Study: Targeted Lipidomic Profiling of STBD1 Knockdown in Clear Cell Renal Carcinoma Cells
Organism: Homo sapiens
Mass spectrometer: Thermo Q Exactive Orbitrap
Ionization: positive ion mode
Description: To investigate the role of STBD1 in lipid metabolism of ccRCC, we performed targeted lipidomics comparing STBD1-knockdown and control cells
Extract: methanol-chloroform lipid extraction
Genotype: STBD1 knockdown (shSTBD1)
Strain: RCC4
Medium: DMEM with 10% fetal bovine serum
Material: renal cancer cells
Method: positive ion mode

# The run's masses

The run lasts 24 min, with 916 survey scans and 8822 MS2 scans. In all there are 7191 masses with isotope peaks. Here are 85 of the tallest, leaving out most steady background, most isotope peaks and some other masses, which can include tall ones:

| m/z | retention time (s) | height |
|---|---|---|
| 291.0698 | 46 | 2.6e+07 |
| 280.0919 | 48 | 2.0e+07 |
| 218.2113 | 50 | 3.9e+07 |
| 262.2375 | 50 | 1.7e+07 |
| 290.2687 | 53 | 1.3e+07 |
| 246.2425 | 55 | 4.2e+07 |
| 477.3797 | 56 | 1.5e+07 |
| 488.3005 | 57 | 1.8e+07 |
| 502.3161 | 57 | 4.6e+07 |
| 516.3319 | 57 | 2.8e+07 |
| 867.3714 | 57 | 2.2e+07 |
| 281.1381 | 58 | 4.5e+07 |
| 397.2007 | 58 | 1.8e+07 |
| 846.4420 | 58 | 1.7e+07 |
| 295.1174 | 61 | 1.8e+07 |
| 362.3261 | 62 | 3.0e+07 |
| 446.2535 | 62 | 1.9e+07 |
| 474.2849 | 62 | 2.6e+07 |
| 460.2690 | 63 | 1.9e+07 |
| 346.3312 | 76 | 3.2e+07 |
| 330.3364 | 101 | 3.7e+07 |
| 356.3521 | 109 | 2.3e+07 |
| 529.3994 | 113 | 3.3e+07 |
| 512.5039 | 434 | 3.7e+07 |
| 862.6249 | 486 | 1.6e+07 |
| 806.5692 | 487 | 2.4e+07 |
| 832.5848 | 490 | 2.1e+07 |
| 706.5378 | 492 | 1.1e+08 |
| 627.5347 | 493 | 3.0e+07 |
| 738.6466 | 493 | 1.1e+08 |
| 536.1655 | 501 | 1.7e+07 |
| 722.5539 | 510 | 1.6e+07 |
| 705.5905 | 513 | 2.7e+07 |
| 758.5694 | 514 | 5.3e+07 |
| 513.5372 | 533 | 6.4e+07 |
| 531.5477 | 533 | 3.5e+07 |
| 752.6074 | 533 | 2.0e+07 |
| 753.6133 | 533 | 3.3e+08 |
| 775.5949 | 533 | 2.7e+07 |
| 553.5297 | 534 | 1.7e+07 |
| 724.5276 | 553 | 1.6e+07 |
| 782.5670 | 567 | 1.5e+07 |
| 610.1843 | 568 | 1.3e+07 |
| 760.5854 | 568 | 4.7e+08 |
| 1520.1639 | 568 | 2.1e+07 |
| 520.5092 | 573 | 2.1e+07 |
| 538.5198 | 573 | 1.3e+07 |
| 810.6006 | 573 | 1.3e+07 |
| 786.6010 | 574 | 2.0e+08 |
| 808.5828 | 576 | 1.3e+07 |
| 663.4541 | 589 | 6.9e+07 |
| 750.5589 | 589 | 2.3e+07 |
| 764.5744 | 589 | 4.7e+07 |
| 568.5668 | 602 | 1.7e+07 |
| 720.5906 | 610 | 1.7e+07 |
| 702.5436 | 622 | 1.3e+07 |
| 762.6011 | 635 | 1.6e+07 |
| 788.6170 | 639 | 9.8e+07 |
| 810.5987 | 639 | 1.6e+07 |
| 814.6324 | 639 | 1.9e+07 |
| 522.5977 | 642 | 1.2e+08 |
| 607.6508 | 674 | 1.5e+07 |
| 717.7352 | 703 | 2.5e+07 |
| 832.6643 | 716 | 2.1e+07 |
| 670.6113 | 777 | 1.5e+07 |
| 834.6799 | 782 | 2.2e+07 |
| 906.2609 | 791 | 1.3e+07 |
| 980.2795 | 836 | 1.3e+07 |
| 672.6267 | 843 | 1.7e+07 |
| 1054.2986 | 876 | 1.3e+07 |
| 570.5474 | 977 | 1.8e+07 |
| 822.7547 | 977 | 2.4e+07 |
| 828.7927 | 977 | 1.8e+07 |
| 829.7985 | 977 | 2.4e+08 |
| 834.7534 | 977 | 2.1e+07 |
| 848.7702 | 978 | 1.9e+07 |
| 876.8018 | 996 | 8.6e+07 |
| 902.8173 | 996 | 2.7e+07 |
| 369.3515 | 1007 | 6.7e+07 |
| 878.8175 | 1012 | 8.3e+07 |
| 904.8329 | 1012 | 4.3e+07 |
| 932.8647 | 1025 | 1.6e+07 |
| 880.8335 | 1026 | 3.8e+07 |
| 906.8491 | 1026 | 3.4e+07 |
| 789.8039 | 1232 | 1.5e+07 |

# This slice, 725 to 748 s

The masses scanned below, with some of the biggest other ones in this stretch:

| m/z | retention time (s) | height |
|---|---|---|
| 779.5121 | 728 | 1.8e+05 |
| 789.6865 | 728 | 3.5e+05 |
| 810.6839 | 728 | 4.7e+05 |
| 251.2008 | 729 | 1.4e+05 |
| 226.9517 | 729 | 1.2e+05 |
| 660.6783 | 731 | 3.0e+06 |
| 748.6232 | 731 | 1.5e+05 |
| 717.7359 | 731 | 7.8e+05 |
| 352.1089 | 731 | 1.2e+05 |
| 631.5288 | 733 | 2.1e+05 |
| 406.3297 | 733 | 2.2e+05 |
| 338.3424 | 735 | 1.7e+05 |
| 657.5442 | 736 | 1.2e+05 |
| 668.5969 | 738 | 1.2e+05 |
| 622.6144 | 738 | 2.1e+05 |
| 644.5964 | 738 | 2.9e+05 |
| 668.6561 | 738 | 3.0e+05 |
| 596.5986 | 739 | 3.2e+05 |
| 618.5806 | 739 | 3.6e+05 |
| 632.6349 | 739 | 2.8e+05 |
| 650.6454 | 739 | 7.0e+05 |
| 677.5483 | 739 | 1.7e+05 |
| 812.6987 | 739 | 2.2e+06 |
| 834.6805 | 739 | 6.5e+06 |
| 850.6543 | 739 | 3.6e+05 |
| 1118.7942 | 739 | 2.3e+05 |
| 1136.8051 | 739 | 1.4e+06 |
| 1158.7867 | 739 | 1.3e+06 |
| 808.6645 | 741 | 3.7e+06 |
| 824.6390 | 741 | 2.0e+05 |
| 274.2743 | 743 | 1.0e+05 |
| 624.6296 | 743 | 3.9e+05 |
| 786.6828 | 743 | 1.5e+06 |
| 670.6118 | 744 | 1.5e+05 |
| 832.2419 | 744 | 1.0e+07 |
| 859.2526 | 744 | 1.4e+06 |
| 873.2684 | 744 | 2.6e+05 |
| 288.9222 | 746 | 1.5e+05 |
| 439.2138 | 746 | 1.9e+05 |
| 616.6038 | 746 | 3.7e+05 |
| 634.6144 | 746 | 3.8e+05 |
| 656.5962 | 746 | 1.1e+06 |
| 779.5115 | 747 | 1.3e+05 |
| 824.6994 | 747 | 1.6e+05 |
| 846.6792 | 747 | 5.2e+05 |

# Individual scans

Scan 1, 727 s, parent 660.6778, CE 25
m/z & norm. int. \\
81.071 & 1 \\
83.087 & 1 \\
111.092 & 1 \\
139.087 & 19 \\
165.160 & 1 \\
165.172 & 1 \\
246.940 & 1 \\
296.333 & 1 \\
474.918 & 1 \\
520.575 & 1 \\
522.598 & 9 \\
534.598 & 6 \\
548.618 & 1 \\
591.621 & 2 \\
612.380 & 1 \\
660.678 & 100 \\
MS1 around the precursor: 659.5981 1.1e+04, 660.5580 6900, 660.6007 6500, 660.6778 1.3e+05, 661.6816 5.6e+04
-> Candidate ion formulas, none certain: C43H86N3O+, score 0.24.

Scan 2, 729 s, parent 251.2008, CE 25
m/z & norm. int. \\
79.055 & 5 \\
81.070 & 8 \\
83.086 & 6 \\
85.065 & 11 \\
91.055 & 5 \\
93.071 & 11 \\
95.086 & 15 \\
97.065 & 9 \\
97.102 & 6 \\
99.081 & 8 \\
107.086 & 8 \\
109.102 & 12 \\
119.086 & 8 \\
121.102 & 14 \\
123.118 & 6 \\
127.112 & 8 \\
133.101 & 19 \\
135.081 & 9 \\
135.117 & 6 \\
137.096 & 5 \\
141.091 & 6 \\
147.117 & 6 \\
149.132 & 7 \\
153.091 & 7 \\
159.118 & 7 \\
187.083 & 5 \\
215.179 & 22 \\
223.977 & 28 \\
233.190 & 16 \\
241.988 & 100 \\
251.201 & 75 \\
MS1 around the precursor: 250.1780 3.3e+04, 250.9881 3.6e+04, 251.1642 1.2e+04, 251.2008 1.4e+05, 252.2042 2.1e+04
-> Composition C16H27O2+; not identified further.

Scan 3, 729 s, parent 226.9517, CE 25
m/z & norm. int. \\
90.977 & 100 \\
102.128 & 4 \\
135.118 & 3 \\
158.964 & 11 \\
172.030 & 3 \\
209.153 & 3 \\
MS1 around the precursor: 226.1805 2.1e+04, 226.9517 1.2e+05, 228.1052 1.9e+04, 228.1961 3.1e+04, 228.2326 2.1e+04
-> Reads as salt cluster ion.

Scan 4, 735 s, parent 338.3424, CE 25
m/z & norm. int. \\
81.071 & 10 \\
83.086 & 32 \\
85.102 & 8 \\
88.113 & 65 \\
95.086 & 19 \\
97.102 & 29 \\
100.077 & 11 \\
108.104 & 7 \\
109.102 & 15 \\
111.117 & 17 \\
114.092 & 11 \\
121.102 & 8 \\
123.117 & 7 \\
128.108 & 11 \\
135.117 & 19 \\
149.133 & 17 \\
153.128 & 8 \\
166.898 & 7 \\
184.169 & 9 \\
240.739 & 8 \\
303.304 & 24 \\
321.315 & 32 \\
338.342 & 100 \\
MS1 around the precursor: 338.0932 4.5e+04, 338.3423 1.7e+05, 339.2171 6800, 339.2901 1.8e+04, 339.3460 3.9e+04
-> C22H44NO+; most likely C22H43NO as [M+H]+. No structure assigned.
Peak formulas, by exact mass:
m/z 338.342 C22H44NO+ precursor
m/z 153.128 C10H17O+
m/z 149.133 C11H17+
m/z 135.117 C10H15+
m/z 128.108 C7H14NO+
m/z 123.117 C9H15+
m/z 121.102 C9H13+
m/z 114.092 C6H12NO+
m/z 111.117 C8H15+
m/z 109.102 C8H13+
m/z 100.077 C5H10NO+
m/z 97.102 C7H13+
m/z 95.086 C7H11+
m/z 88.113 C5H14N+
m/z 85.102 C6H13+
m/z 83.086 C6H11+
m/z 81.071 C6H9+

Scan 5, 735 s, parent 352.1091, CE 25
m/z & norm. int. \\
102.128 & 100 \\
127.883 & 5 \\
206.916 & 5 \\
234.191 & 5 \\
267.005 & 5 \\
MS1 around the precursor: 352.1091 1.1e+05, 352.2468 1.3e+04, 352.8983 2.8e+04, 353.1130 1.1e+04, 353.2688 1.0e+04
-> Small ions: 102.128 C6H16N+. Candidate ion formulas, none certain: C9H22NO13+, score 0.40.

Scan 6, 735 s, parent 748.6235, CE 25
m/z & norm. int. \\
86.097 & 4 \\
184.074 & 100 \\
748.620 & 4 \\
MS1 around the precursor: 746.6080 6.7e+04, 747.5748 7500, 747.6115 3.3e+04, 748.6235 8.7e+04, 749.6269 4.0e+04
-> Likely the lipid PC O-34:0 (C42H86NO7P, [M+H]+).
Peak formulas, by exact mass:
m/z 748.620 C42H87NO7P+ precursor
m/z 184.074 C5H15NO4P+
m/z 86.097 C5H12N+

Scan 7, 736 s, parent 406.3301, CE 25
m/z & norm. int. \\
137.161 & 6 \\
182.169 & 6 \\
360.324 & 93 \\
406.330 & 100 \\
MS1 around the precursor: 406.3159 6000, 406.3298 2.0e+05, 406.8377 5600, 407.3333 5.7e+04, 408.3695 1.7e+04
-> Ion formula probably C23H45NNaO3+.

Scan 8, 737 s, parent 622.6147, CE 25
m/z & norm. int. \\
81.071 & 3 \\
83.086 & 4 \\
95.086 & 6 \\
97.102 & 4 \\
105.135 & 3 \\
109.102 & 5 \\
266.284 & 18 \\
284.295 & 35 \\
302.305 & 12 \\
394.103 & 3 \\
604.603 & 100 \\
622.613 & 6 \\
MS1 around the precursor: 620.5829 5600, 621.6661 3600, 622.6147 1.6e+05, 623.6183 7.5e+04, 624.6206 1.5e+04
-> Composition C40H80NO3+; not identified further.

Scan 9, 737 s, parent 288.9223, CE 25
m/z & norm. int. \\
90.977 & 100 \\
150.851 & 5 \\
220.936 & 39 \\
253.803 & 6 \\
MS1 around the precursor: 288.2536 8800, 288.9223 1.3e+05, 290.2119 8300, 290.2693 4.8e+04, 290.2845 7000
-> Reads as inorganic or metal-containing ion.

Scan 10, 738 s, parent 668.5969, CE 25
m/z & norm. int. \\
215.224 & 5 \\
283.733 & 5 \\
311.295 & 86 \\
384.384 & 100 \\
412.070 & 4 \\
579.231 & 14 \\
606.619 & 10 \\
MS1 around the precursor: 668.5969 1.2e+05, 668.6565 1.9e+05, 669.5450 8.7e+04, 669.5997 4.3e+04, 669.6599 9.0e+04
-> Ion formula probably C42H79NNaO3+. This ion alone may not settle the call. The spectrum may be mixed.

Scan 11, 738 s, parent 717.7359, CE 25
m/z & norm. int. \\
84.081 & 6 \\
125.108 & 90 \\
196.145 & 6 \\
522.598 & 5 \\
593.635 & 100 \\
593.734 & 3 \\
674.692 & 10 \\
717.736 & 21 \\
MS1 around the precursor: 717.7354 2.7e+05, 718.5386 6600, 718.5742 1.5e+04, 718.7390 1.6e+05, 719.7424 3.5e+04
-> Small ions: 125.108 C7H13N2+, 84.081 C5H10N+. Candidate ion formulas, none certain: C46H93N4O+, score 0.14.

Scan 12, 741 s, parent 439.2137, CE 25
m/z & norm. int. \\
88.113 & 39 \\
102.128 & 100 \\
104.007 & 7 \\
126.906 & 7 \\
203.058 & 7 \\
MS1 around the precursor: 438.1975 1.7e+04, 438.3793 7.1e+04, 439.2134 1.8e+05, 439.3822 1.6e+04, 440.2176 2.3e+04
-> Small ions: 102.128 C6H16N+, 88.113 C5H14N+.

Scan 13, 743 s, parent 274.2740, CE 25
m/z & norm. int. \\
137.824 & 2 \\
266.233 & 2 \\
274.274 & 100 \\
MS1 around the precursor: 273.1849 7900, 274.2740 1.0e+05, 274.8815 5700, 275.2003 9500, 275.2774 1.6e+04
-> Ion formula probably C16H36NO2+. This scan alone may not settle the call.

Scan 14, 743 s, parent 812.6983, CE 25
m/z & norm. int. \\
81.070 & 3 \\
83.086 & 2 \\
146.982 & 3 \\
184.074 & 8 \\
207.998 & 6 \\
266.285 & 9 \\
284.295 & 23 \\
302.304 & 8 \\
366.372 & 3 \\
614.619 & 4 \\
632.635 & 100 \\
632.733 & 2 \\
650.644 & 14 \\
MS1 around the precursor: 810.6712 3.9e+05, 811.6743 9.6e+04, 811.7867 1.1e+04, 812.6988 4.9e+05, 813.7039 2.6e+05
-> Ion formula probably C48H94NO8+. This ion alone may not settle the call.

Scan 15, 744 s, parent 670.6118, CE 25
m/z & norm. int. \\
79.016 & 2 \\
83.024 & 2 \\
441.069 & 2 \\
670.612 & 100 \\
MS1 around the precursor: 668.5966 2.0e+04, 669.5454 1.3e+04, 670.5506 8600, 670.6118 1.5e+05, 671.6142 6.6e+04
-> Composition C42H81NNaO3+; not identified further. This ion alone may not settle the call.

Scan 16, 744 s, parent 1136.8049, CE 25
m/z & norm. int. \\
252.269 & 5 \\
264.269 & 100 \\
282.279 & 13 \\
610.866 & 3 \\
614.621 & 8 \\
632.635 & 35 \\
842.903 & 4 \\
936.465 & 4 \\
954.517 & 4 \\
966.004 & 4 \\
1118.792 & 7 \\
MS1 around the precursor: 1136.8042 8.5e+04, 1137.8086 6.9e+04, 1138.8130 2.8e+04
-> Composition C60H114NO18+; not identified further.

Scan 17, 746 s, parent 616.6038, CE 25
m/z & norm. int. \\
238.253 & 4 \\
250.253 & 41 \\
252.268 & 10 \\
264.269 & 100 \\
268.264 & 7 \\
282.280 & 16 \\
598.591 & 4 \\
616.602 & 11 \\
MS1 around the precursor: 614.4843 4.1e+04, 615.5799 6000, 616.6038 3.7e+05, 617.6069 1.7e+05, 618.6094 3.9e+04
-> Level 3: Cer 41:2;O2 | C41H79NO3 | [M+H-H2O]+.
Peak formulas, by exact mass:
m/z 616.602 C41H78NO2+ precursor
m/z 282.280 C18H36NO+

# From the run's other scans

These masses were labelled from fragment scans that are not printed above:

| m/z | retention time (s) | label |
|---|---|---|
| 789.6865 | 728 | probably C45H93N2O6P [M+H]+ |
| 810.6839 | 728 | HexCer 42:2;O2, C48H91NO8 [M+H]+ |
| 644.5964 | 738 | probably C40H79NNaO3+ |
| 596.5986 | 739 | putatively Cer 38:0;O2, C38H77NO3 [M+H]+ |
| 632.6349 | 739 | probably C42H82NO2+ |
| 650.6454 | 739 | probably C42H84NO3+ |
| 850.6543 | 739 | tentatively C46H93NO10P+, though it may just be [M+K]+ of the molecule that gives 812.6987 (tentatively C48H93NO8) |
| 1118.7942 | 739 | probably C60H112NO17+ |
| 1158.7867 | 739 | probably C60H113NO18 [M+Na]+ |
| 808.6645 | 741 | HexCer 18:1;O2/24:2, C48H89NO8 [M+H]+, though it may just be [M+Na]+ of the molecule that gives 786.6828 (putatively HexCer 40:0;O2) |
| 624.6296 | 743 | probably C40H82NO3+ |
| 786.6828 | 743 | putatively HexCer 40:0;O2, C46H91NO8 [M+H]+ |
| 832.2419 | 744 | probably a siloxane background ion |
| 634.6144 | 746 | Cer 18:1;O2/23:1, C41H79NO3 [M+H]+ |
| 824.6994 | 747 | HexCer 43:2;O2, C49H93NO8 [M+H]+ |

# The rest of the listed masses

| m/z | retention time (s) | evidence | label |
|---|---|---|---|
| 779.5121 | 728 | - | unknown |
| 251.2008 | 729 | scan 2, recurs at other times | probably C16H27O2+ (perhaps background, or a peak's tail) |
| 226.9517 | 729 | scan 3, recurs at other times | probably a salt cluster ion (perhaps background, or a peak's tail) |
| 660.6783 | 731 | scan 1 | unknown |
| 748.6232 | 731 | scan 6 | likely PC O-34:0, C42H86NO7P [M+H]+ |
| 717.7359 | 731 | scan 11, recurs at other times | unknown (perhaps background, or a peak's tail) |
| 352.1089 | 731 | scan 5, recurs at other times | unknown (perhaps background, or a peak's tail) |
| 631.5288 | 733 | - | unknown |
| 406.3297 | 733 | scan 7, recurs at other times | tentatively C23H45NNaO3+ (perhaps background, or a peak's tail) |
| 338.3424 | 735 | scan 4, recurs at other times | probably C22H43NO [M+H]+ (perhaps background, or a peak's tail) |
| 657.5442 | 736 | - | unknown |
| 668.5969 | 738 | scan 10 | tentatively C42H79NNaO3+ (the spectrum may be mixed) |
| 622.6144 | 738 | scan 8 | probably C40H80NO3+ |
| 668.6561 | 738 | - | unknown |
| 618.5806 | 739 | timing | probably [M+Na]+ of the molecule that gives 596.5986 (putatively Cer 38:0;O2) |
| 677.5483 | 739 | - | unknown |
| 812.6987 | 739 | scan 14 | tentatively C48H94NO8+, which with 834.6805 fits [M+H]+ of C48H93NO8 |
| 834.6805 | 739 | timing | probably [M+Na]+ of the molecule that gives 812.6987 (tentatively C48H93NO8) |
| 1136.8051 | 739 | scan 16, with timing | probably [M+H]+ of the molecule that gives 1158.7867 (C60H113NO18) |
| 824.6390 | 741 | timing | probably [M+K]+ of the molecule that gives 786.6828 (putatively HexCer 40:0;O2) |
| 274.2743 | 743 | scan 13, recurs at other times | tentatively C16H36NO2+ (perhaps background, or a peak's tail) |
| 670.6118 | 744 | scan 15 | probably C42H81NNaO3+ |
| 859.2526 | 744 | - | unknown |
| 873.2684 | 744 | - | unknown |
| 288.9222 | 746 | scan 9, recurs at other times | probably an inorganic or metal-containing ion (perhaps background, or a peak's tail) |
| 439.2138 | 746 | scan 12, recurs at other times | unknown (perhaps background, or a peak's tail) |
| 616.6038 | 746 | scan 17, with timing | probably [M+H-H2O]+ of the molecule that gives 634.6144 (Cer 18:1;O2/23:1) |
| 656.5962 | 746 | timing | probably [M+Na]+ of the molecule that gives 634.6144 (Cer 18:1;O2/23:1) |
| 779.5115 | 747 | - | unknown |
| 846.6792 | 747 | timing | probably [M+Na]+ of the molecule that gives 824.6994 (HexCer 43:2;O2) |

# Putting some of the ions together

- At 739 s, 2 masses probably come from one molecule, putatively Cer 38:0;O2 (C38H77NO3): 596.5986 [M+H]+ and 618.5806 [M+Na]+.
- At 739 s, 2 masses probably come from one molecule, C60H113NO18: 1158.7867 [M+Na]+ and 1136.8051 [M+H]+.
- At 739 s, 2 masses probably come from one molecule, C48H93NO8: 812.6987 [M+H]+ and 834.6805 [M+Na]+.
- At 743 s, 2 masses probably come from one molecule, putatively HexCer 40:0;O2 (C46H91NO8): 786.6828 [M+H]+ and 824.6390 [M+K]+.
- At 746 s, 3 masses probably come from one molecule, Cer 18:1;O2/23:1 (C41H79NO3): 634.6144 [M+H]+, 656.5962 [M+Na]+ and 616.6038 [M+H-H2O]+.
- At 747 s, 2 masses probably come from one molecule, HexCer 43:2;O2 (C49H93NO8): 824.6994 [M+H]+ and 846.6792 [M+Na]+.